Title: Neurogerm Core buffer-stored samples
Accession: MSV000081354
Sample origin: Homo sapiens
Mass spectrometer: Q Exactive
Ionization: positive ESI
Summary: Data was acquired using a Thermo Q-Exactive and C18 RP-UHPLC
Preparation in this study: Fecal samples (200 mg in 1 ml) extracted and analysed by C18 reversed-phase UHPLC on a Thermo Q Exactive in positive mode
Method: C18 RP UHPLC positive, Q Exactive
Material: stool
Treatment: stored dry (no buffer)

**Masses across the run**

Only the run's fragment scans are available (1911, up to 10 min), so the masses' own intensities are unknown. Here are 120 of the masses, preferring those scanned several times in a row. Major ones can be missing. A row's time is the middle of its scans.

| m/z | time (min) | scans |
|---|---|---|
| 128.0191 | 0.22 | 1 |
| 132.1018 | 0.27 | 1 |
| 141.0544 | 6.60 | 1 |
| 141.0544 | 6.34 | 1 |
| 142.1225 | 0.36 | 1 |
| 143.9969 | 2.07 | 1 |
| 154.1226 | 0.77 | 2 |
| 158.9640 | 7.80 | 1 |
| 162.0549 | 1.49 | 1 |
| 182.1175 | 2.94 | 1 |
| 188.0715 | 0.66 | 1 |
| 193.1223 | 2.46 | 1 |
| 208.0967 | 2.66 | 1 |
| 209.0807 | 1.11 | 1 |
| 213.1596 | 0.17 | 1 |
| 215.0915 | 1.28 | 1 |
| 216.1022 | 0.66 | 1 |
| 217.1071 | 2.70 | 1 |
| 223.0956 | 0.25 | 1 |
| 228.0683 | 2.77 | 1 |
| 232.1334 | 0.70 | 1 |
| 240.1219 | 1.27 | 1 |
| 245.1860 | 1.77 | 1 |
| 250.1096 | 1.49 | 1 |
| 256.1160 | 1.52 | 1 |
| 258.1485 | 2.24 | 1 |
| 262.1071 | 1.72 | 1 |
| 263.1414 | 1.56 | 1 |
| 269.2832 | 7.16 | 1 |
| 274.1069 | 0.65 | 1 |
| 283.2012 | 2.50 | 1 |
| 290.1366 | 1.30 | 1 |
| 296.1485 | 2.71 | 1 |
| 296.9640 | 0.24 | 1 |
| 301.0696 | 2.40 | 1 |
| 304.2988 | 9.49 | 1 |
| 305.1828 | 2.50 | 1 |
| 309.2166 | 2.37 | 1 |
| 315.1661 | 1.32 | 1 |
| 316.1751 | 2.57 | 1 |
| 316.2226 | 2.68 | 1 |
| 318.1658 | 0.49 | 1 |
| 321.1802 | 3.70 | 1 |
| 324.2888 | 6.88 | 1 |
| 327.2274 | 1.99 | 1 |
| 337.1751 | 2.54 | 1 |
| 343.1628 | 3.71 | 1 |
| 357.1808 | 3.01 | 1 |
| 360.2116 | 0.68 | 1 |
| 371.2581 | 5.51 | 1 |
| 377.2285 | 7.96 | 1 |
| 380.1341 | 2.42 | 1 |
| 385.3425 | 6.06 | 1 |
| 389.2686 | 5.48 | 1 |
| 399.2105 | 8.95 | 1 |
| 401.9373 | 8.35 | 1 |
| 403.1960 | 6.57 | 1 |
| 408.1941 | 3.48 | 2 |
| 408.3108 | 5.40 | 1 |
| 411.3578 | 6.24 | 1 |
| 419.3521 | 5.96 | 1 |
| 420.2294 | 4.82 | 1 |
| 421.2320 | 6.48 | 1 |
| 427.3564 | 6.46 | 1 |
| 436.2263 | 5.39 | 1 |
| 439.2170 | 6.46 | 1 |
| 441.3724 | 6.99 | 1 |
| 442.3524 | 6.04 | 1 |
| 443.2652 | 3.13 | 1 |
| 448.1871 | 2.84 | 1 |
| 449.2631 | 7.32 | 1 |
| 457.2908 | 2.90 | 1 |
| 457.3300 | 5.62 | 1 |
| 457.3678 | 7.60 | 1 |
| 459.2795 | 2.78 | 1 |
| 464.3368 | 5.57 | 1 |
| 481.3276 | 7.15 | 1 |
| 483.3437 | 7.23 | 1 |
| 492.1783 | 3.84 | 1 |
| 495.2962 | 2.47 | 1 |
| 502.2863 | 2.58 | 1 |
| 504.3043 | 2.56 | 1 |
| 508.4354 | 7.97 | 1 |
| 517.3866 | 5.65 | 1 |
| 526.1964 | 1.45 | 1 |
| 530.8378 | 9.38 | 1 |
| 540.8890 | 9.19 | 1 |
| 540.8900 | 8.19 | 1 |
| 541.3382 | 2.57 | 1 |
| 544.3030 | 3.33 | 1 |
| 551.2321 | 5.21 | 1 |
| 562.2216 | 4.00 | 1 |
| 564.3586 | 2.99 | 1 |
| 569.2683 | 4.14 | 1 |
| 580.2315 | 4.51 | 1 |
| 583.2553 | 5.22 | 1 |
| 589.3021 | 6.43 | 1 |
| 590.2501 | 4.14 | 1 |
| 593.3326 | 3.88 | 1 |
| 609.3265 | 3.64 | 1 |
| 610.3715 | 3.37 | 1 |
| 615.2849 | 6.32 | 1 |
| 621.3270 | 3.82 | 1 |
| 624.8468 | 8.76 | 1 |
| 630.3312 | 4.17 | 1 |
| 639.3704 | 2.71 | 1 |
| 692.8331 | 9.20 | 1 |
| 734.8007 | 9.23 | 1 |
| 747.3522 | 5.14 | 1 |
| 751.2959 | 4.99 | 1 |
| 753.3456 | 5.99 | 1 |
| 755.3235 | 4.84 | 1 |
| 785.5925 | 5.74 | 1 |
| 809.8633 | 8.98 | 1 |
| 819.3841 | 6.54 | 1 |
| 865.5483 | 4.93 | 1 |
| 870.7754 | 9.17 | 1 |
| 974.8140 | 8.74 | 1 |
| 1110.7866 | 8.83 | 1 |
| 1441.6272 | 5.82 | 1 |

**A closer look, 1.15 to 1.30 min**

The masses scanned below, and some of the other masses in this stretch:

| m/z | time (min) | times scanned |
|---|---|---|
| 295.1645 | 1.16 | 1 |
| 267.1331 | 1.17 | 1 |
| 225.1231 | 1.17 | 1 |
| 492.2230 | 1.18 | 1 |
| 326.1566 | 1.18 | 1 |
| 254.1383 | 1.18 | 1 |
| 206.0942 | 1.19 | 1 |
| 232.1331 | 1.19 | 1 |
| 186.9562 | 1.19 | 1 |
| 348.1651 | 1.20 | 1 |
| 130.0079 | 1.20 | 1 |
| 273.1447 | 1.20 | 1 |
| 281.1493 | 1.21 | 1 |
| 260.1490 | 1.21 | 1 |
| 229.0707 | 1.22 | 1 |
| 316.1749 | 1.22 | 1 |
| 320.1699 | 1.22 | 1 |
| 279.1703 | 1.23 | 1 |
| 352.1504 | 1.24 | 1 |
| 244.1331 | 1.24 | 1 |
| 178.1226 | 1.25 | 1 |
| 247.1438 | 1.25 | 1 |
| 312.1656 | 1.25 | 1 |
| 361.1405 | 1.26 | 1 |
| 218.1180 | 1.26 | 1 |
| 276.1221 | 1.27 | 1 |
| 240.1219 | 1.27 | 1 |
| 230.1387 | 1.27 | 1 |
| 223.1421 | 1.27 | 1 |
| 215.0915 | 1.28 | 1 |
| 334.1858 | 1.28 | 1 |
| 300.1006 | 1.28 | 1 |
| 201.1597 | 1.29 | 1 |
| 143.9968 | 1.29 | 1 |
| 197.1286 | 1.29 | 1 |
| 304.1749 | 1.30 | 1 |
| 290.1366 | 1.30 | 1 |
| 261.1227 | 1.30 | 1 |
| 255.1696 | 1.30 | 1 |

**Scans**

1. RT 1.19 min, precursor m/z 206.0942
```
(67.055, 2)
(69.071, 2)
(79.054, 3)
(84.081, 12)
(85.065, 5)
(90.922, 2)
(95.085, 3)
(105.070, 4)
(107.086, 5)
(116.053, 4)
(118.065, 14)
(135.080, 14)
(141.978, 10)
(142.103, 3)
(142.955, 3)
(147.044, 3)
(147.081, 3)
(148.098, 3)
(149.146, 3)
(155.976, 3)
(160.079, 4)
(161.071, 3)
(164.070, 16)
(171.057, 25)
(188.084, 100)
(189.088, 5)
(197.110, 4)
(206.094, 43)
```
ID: Tentative composition C9H17ClNO2+. Estimated probability 0.72.
Annotated peaks:
  m/z 84.081 C5H10N+
  m/z 85.065 C5H9O+
  m/z 105.070 C8H9+
  m/z 107.086 C8H11+
  m/z 171.057 C9H12ClO+ loss of H2O + NH3
  m/z 188.084 C9H15ClNO+ loss of H2O
  m/z 206.094 C9H17ClNO2+ (precursor)

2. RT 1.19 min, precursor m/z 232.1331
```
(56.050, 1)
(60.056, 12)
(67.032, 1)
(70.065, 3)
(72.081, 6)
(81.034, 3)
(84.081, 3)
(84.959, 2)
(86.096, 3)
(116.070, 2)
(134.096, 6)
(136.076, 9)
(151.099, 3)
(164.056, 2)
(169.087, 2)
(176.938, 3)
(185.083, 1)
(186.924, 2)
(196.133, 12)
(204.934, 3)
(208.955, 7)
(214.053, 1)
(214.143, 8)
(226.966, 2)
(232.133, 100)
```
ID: Tentative composition C14H18NO2+. This ion alone may not settle the call. Estimated probability 0.73.
Annotated peaks:
  m/z 56.050 C3H6N+
  m/z 70.065 C4H8N+
  m/z 72.081 C4H10N+
  m/z 81.034 C5H5O+
  m/z 84.081 C5H10N+
  m/z 86.096 C5H12N+
  m/z 116.070 C5H10NO2+
  m/z 134.096 C9H12N+ loss of C5H6O2
  m/z 136.076 C8H10NO+ loss of C6H8O
  m/z 151.099 C9H13NO+•
  m/z 185.083 C12H11NO+•
  m/z 232.133 C14H18NO2+ (precursor)

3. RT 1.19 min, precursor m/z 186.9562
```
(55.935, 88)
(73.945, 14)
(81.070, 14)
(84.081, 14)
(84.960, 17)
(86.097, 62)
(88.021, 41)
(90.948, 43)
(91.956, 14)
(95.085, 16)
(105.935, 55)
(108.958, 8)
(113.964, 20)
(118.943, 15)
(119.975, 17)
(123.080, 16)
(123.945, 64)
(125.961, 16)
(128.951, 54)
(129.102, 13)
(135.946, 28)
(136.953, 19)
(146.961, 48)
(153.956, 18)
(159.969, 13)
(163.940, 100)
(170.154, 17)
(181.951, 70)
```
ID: Likely inorganic or metal-containing ion. Estimated probability 0.80.

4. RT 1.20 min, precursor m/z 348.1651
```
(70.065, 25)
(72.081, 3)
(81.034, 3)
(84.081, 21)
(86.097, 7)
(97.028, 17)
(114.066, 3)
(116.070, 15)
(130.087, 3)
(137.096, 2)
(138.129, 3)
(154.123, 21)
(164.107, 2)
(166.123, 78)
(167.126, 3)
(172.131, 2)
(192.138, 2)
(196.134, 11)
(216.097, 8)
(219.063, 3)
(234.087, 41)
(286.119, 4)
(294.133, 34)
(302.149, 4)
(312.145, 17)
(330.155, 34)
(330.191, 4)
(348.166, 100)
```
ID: The ion is C15H26NO8+. Estimated probability 0.99.
Possible structures for C15H25NO8 [M+H]+ (probability):
  0.16 O=C(O)CC1(CNC(=O)C2OC(O)C(O)C(O)C2O)CCCCC1 (in silico)
  0.84 something else
Annotated peaks:
  m/z 70.065 C4H8N+
  m/z 72.081 C4H10N+
  m/z 84.081 C5H10N+
  m/z 86.097 C5H12N+
  m/z 97.028 C5H5O2+
  m/z 116.070 C5H10NO2+
  m/z 138.129 C9H16N+
  m/z 154.123 C9H16NO+
  m/z 166.123 C10H16NO+
  m/z 196.134 C11H18NO2+
  m/z 294.133 C15H20NO5+ loss of 3 H2O
  m/z 312.145 C15H22NO6+ loss of 2 H2O
  m/z 330.155 C15H24NO7+ loss of H2O
  m/z 348.166 C15H26NO8+ (precursor)

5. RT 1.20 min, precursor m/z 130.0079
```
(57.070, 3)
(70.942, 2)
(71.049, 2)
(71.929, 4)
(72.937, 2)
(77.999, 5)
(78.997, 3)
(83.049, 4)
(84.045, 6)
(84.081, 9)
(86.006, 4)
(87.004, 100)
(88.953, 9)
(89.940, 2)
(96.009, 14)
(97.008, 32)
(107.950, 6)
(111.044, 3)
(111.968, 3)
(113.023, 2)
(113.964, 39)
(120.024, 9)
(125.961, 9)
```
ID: Unknown.

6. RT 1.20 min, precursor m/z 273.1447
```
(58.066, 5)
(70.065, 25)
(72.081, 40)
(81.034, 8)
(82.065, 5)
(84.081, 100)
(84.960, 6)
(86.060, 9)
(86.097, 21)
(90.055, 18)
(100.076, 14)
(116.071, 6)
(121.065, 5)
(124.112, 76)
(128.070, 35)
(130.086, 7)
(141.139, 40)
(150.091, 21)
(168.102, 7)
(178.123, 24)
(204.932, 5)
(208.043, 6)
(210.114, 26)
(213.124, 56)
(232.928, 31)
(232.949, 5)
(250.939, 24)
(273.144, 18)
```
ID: Tentative composition C12H21N2O5+. Estimated probability 0.78.
Annotated peaks:
  m/z 58.066 C3H8N+
  m/z 70.065 C4H8N+
  m/z 72.081 C4H10N+
  m/z 81.034 C5H5O+
  m/z 82.065 C5H8N+
  m/z 84.081 C5H10N+
  m/z 86.060 C4H8NO+
  m/z 86.097 C5H12N+
  m/z 90.055 C3H8NO2+
  m/z 100.076 C5H10NO+
  m/z 116.071 C5H10NO2+
  m/z 121.065 C8H9O+
  m/z 124.112 C8H14N+
  m/z 128.070 C6H10NO2+
  m/z 130.086 C6H12NO2+
  m/z 141.139 C8H17N2+
  m/z 150.091 C9H12NO+
  m/z 168.102 C9H14NO2+
  m/z 178.123 C11H16NO+ loss of CH5NO4
  m/z 213.124 C10H17N2O3+ loss of C2H4O2
  m/z 273.144 C12H21N2O5+ (precursor)

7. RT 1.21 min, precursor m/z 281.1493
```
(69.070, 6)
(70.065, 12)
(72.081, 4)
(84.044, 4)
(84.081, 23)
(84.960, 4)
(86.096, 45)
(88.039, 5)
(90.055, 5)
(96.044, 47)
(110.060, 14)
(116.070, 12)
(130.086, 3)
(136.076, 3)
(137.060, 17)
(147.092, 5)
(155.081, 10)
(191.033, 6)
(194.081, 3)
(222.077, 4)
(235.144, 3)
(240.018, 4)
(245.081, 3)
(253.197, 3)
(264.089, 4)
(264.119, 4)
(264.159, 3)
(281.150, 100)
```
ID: The ion is C14H21N2O4+. Estimated probability 0.99.
Annotated peaks:
  m/z 69.070 C5H9+
  m/z 70.065 C4H8N+
  m/z 72.081 C4H10N+
  m/z 84.044 C4H6NO+
  m/z 84.081 C5H10N+
  m/z 86.096 C5H12N+
  m/z 88.039 C3H6NO2+
  m/z 90.055 C3H8NO2+
  m/z 96.044 C5H6NO+
  m/z 110.060 C6H8NO+
  m/z 116.070 C5H10NO2+
  m/z 130.086 C6H12NO2+
  m/z 136.076 C8H10NO+
  m/z 137.060 C8H9O2+
  m/z 147.092 C9H11N2+
  m/z 155.081 C7H11N2O2+
  m/z 194.081 C10H12NO3+ loss of C4H9NO
  m/z 222.077 C11H12NO4+ loss of C3H9N
  m/z 235.144 C13H19N2O2+ loss of CH2O2
  m/z 281.150 C14H21N2O4+ (precursor)

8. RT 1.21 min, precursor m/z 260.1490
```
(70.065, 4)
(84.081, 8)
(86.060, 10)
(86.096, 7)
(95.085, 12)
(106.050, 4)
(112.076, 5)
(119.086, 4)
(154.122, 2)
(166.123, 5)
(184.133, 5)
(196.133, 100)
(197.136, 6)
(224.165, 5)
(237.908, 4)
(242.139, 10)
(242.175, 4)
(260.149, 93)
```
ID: C12H22NO5+; most likely C12H21NO5 as [M+H]+. No structure assigned. Estimated probability 0.85. Likely class: Carboxylic acids and derivatives.
Annotated peaks:
  m/z 70.065 C4H8N+
  m/z 84.081 C5H10N+
  m/z 86.060 C4H8NO+
  m/z 86.096 C5H12N+
  m/z 95.085 C7H11+
  m/z 106.050 C3H8NO3+
  m/z 112.076 C6H10NO+
  m/z 166.123 C10H16NO+ loss of C2H6O4
  m/z 184.133 C10H18NO2+ loss of C2H4O3
  m/z 196.133 C11H18NO2+ loss of CH2O2 + H2O
  m/z 242.139 C12H20NO4+ loss of H2O
  m/z 260.149 C12H22NO5+ (precursor)

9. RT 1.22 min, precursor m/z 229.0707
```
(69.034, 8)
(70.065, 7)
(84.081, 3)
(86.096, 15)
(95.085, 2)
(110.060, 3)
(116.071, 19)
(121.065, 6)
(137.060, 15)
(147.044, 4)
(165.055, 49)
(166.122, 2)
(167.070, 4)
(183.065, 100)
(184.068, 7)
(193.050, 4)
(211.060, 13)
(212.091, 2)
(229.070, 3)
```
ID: Formula C10H12O6 ([M+H]+), rings plus double bonds: 5. No structure assigned.
Annotated peaks:
  m/z 69.034 C4H5O+
  m/z 121.065 C8H9O+
  m/z 137.060 C8H9O2+ loss of C2H4O4
  m/z 147.044 C9H7O2+
  m/z 165.055 C9H9O3+ loss of CH2O2 + H2O
  m/z 167.070 C9H11O3+ loss of CH2O3
  m/z 183.065 C9H11O4+ loss of CH2O2
  m/z 193.050 C10H9O4+ loss of 2 H2O
  m/z 211.060 C10H11O5+ loss of H2O
  m/z 229.070 C10H13O6+ (precursor)

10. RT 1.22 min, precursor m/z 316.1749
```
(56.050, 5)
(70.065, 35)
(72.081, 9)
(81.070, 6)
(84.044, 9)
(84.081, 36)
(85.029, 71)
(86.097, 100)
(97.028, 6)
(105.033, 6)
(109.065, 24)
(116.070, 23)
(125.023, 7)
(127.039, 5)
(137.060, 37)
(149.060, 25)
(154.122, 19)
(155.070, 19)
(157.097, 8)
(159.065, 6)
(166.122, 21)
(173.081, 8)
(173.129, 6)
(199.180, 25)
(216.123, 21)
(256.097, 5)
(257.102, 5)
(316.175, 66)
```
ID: Tentative composition C15H26NO6+. This ion alone may not settle the call. Estimated probability 0.89.
Annotated peaks:
  m/z 56.050 C3H6N+
  m/z 70.065 C4H8N+
  m/z 72.081 C4H10N+
  m/z 81.070 C6H9+
  m/z 84.044 C4H6NO+
  m/z 84.081 C5H10N+
  m/z 85.029 C4H5O2+
  m/z 86.097 C5H12N+
  m/z 97.028 C5H5O2+
  m/z 105.033 C7H5O+
  m/z 109.065 C7H9O+
  m/z 116.070 C5H10NO2+
  m/z 125.023 C6H5O3+
  m/z 127.039 C6H7O3+
  m/z 137.060 C8H9O2+
  m/z 149.060 C9H9O2+
  m/z 154.122 C9H16NO+
  m/z 155.070 C8H11O3+
  m/z 159.065 C7H11O4+
  m/z 166.122 C10H16NO+
  m/z 173.081 C8H13O4+
  m/z 216.123 C10H18NO4+
  m/z 257.102 C12H17O6+ loss of C3H9N
  m/z 316.175 C15H26NO6+ (precursor)

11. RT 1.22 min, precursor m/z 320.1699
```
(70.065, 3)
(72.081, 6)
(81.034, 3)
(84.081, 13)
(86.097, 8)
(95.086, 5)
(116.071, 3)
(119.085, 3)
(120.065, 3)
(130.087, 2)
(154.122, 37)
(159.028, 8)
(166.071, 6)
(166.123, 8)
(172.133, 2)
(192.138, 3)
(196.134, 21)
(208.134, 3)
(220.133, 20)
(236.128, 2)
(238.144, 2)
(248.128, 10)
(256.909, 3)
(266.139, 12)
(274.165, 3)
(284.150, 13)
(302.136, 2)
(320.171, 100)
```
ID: C14H26NO7+; most likely C14H25NO7 as [M+H]+. No structure assigned. Estimated probability 0.97.
Possible structures for C14H25NO7 [M+H]+ (probability):
  0.06 O=C(O)CC1(CNCC(O)C(O)C(O)C(=O)O)CCCCC1 (in silico)
  0.05 O=C(O)CC1(CNC(=O)C(O)C(O)C(O)CO)CCCCC1 (in silico)
  0.89 something else
Annotated peaks:
  m/z 70.065 C4H8N+
  m/z 72.081 C4H10N+
  m/z 81.034 C5H5O+
  m/z 84.081 C5H10N+
  m/z 86.097 C5H12N+
  m/z 95.086 C7H11+
  m/z 116.071 C5H10NO2+
  m/z 119.085 C9H11+
  m/z 120.065 C4H10NO3+
  m/z 130.087 C6H12NO2+
  m/z 154.122 C9H16NO+
  m/z 159.028 C6H7O5+
  m/z 166.071 C5H12NO5+
  m/z 166.123 C10H16NO+
  m/z 172.133 C9H18NO2+
  m/z 192.138 C12H18NO+
  m/z 196.134 C11H18NO2+
  m/z 208.134 C12H18NO2+
  m/z 220.133 C13H18NO2+
  m/z 236.128 C13H18NO3+
  m/z 238.144 C13H20NO3+
  m/z 248.128 C14H18NO3+
  m/z 266.139 C14H20NO4+ loss of 3 H2O
  m/z 274.165 C13H24NO5+ loss of CH2O2
  m/z 284.150 C14H22NO5+ loss of 2 H2O
  m/z 320.171 C14H26NO7+ (precursor)

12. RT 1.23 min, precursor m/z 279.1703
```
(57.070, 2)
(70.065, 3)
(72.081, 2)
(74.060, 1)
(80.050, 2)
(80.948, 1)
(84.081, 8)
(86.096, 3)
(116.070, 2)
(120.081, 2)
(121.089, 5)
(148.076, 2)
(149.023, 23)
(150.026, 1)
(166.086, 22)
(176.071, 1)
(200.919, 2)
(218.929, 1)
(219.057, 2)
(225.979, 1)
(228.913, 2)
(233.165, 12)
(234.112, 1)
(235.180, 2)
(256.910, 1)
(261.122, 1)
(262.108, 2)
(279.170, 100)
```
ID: Tentative composition C15H23N2O3+. Estimated probability 0.82.
Annotated peaks:
  m/z 57.070 C4H9+
  m/z 70.065 C4H8N+
  m/z 72.081 C4H10N+
  m/z 74.060 C3H8NO+
  m/z 80.050 C5H6N+
  m/z 84.081 C5H10N+
  m/z 86.096 C5H12N+
  m/z 116.070 C5H10NO2+
  m/z 120.081 C8H10N+
  m/z 121.089 C8H11N+•
  m/z 148.076 C9H10NO+
  m/z 149.023 C8H5O3+
  m/z 166.086 C9H12NO2+
  m/z 176.071 C10H10NO2+
  m/z 233.165 C14H21N2O+ loss of CH2O2
  m/z 234.112 C13H16NO3+ loss of C2H7N
  m/z 235.180 C14H23N2O+ loss of CO2
  m/z 279.170 C15H23N2O3+ (precursor)

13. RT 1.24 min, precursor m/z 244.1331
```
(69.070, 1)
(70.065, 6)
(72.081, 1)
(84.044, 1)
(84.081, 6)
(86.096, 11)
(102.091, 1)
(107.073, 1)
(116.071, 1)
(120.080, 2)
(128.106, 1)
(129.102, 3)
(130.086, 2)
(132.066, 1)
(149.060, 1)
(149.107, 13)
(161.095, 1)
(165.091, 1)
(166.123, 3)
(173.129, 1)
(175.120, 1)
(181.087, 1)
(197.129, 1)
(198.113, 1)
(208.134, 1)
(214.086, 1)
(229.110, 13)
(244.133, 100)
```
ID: The ion is C15H18NO2+. Estimated probability 0.97.
Possible structures for C15H17NO2 [M+H]+ (probability):
  0.11 4-methoxy-N-(4-methoxyphenyl)-N-methylaniline, COc1ccc(N(C)c2ccc(OC)cc2)cc1
  0.89 something else
Annotated peaks:
  m/z 69.070 C5H9+
  m/z 70.065 C4H8N+
  m/z 72.081 C4H10N+
  m/z 84.044 C4H6NO+
  m/z 84.081 C5H10N+
  m/z 86.096 C5H12N+
  m/z 102.091 C5H12NO+
  m/z 116.071 C5H10NO2+
  m/z 120.080 C8H10N+
  m/z 128.106 C7H14NO+
  m/z 130.086 C6H12NO2+
  m/z 149.060 C9H9O2+ loss of C6H9N
  m/z 161.095 C11H13O+ loss of C4H5NO
  m/z 165.091 C10H13O2+ loss of C5H5N
  m/z 214.086 C13H12NO2+ loss of C2H6
  m/z 229.110 C14H15NO2+•
  m/z 244.133 C15H18NO2+ (precursor)

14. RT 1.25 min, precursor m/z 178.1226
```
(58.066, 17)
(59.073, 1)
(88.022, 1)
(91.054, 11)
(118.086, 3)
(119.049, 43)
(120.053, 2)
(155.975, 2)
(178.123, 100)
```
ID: The ion is C11H16NO+. Estimated probability 1.00.
Possible structures for C11H16NO [M]+ (probability):
  0.34 (3-formylphenyl)methyl-trimethylazanium, C[N+](C)(C)Cc1cccc(C=O)c1
  0.27 (2-formylphenyl)methyl-trimethylazanium, C[N+](C)(C)Cc1ccccc1C=O
  0.16 trimethyl(phenacyl)azanium, C[N+](C)(C)CC(=O)c1ccccc1
  0.04 (4-formylphenyl)methyl-trimethylazanium, C[N+](C)(C)Cc1ccc(C=O)cc1
  0.19 something else
Annotated peaks:
  m/z 58.066 C3H8N+
  m/z 91.054 C7H7+ loss of C4H9NO
  m/z 119.049 C8H7O+ loss of C3H9N
  m/z 178.123 C11H16NO+ (precursor)

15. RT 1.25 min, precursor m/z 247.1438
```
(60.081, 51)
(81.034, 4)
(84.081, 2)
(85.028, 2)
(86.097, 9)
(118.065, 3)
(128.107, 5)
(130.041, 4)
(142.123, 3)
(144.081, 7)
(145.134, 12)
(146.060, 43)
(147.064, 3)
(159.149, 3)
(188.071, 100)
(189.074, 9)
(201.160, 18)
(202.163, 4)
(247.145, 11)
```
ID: Level 3: C14H18N2O2 | [M+H]+ | Hypaphorine or isomer | C[N+](C)(C)C(Cc1c[nH]c2ccccc12)C(=O)[O-].
Annotated peaks:
  m/z 60.081 C3H10N+
  m/z 118.065 C8H8N+
  m/z 144.081 C10H10N+
  m/z 146.060 C9H8NO+
  m/z 188.071 C11H10NO2+ loss of C3H9N
  m/z 247.145 C14H19N2O2+ (precursor)

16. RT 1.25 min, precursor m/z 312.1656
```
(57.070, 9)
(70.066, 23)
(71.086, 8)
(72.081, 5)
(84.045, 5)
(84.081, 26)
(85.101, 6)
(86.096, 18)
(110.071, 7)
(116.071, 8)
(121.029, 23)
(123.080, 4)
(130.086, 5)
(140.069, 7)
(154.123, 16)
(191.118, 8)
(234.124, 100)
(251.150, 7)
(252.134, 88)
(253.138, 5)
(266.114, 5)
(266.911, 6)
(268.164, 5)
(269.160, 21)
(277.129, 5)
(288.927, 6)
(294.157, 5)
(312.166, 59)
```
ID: Precursor loses HNCO to 269.160. Ranked ion formulas (unconfirmed): C13H22N5O4+, score 0.53. Top candidate: [M+H]+ of C13H21N5O4. Assuming C13H22N5O4+: fragment formulas: 294.157 C13H20N5O3+, 277.129 C13H17N4O3+, 269.160 C12H21N4O3+, 266.114 C12H16N3O4+, 252.134 C12H18N3O3+, 251.150 C12H19N4O2+, 234.124 C12H16N3O2+, 191.118 C11H15N2O+, 154.123 C9H16NO+, 130.086 C6H12NO2+, 123.080 C8H11O+, 121.029 C7H5O2+, 116.071 C5H10NO2+, 110.071 C5H8N3+, 86.096 C5H12N+, 85.101 C6H13+, 84.081 C5H10N+, 84.045 C4H6NO+, 72.081 C4H10N+, 71.086 C5H11+, 70.066 C4H8N+, 57.070 C4H9+.

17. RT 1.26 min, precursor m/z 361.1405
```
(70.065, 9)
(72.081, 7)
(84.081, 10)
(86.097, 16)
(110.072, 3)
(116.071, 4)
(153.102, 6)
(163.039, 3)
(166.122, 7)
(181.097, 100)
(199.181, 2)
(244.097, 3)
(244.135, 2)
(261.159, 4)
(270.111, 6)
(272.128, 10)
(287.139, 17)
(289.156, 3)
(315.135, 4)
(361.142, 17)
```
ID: C18H21N2O6+; most likely C18H20N2O6 as [M+H]+. No structure assigned. Estimated probability 0.84.
Annotated peaks:
  m/z 70.065 C4H8N+
  m/z 72.081 C4H10N+
  m/z 84.081 C5H10N+
  m/z 86.097 C5H12N+
  m/z 116.071 C5H10NO2+
  m/z 153.102 C8H13N2O+
  m/z 166.122 C10H16NO+
  m/z 181.097 C9H13N2O2+
  m/z 270.111 C16H16NO3+ loss of C2H5NO3
  m/z 272.128 C16H18NO3+ loss of C2H3NO3
  m/z 287.139 C16H19N2O3+ loss of C2H2O3
  m/z 361.142 C18H21N2O6+ (precursor)

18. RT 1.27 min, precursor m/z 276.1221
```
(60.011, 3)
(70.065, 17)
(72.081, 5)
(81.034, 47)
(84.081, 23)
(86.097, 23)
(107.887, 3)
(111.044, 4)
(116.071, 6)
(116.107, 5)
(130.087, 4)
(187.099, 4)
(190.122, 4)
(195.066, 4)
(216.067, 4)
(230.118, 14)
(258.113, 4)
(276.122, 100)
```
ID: Tentative composition C15H18NO4+. Estimated probability 0.78.
Annotated peaks:
  m/z 70.065 C4H8N+
  m/z 72.081 C4H10N+
  m/z 81.034 C5H5O+
  m/z 84.081 C5H10N+
  m/z 86.097 C5H12N+
  m/z 111.044 C6H7O2+
  m/z 116.071 C5H10NO2+
  m/z 130.087 C6H12NO2+
  m/z 190.122 C12H16NO+ loss of C3H2O3
  m/z 195.066 C10H11O4+ loss of C5H7N
  m/z 230.118 C14H16NO2+ loss of CH2O2
  m/z 258.113 C15H16NO3+ loss of H2O
  m/z 276.122 C15H18NO4+ (precursor)

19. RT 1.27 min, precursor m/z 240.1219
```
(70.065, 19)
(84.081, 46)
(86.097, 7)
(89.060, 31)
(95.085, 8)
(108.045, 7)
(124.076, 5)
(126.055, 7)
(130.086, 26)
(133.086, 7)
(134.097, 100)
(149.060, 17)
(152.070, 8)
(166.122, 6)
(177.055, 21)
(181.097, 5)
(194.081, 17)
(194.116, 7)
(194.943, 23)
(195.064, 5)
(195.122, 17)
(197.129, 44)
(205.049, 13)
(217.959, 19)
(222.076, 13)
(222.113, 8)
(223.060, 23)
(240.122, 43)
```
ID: Tentative composition C12H18NO4+. This scan alone may not settle the call. Estimated probability 0.73.
Annotated peaks:
  m/z 70.065 C4H8N+
  m/z 84.081 C5H10N+
  m/z 86.097 C5H12N+
  m/z 89.060 C4H9O2+
  m/z 95.085 C7H11+
  m/z 108.045 C6H6NO+
  m/z 124.076 C7H10NO+
  m/z 126.055 C6H8NO2+
  m/z 130.086 C6H12NO2+
  m/z 133.086 C6H13O3+
  m/z 134.097 C9H12N+
  m/z 149.060 C9H9O2+ loss of C3H9NO2
  m/z 152.070 C8H10NO2+ loss of C4H8O2
  m/z 166.122 C10H16NO+ loss of C2H2O3
  m/z 177.055 C10H9O3+
  m/z 194.081 C10H12NO3+ loss of C2H6O
  m/z 222.113 C12H16NO3+ loss of H2O
  m/z 240.122 C12H18NO4+ (precursor)

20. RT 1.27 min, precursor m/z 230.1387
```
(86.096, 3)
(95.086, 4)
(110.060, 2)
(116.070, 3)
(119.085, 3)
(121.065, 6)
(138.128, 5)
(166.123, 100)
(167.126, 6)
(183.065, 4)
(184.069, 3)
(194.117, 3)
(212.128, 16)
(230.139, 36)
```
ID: C11H20NO4+; most likely C11H19NO4 as [M+H]+. No structure assigned. Estimated probability 0.97. Likely class: Carboxylic acids and derivatives.
Possible structures for C11H19NO4 [M+H]+ (probability):
  0.13 O=C(O)CNCC1(CC(=O)O)CCCCC1 (in silico)
  0.03 CCCCCCC(=CC(=O)O)NCC(=O)O (in silico)
  0.84 something else
Annotated peaks:
  m/z 95.086 C7H11+
  m/z 121.065 C8H9O+
  m/z 138.128 C9H16N+ loss of C2H4O4
  m/z 166.123 C10H16NO+ loss of CH2O2 + H2O
  m/z 212.128 C11H18NO3+ loss of H2O
  m/z 230.139 C11H20NO4+ (precursor)

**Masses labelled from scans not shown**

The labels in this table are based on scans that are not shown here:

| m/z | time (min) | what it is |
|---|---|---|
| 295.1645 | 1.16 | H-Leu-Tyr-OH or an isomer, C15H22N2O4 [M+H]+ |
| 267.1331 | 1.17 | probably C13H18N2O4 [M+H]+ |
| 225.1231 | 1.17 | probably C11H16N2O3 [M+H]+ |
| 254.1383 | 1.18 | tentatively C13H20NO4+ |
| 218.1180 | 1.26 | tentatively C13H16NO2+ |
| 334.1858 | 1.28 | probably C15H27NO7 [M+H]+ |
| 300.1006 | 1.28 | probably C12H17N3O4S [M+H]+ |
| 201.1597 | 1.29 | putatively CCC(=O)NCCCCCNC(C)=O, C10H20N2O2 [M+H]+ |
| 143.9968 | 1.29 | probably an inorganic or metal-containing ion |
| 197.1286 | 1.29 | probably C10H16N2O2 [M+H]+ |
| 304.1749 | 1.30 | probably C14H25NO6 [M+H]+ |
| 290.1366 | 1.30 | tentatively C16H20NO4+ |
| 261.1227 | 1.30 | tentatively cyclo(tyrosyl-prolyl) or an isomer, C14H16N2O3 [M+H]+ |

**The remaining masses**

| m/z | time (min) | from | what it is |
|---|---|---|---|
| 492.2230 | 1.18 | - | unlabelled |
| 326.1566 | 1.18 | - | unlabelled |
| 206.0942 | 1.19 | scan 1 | tentatively C9H17ClNO2+ |
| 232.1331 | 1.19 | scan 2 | tentatively C14H18NO2+ |
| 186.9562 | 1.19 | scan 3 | probably an inorganic or metal-containing ion |
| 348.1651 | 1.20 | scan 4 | C15H26NO8+ |
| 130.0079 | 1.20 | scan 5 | unlabelled |
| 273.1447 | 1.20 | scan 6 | tentatively C12H21N2O5+ |
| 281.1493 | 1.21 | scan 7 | C14H21N2O4+ |
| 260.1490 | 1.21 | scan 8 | probably C12H21NO5 [M+H]+ |
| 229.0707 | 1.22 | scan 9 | probably C10H12O6 [M+H]+ |
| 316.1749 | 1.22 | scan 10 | tentatively C15H26NO6+ |
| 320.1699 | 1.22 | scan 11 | probably C14H25NO7 [M+H]+ |
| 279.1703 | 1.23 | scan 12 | tentatively C15H23N2O3+ |
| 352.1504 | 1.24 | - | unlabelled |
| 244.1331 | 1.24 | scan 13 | C15H18NO2+ |
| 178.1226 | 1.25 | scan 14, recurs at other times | C11H16NO+ (perhaps background, or a peak's tail) |
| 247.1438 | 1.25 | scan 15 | tentatively Hypaphorine or an isomer, C14H18N2O2 [M+H]+ |
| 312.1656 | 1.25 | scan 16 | unlabelled |
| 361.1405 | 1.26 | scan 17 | probably C18H20N2O6 [M+H]+ |
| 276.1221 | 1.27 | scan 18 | tentatively C15H18NO4+ |
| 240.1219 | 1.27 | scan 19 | tentatively C12H18NO4+ |
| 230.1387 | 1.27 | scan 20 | probably C11H19NO4 [M+H]+ |
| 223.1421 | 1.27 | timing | probably [M+Na]+ of the molecule that gives 201.1597 (putatively CCC(=O)NCCCCCNC(C)=O) |
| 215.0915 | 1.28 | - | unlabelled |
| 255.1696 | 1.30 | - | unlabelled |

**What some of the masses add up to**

- At 1.29 min, 2 masses probably come from one molecule, putatively CCC(=O)NCCCCCNC(C)=O (C10H20N2O2): 201.1597 [M+H]+ and 223.1421 [M+Na]+.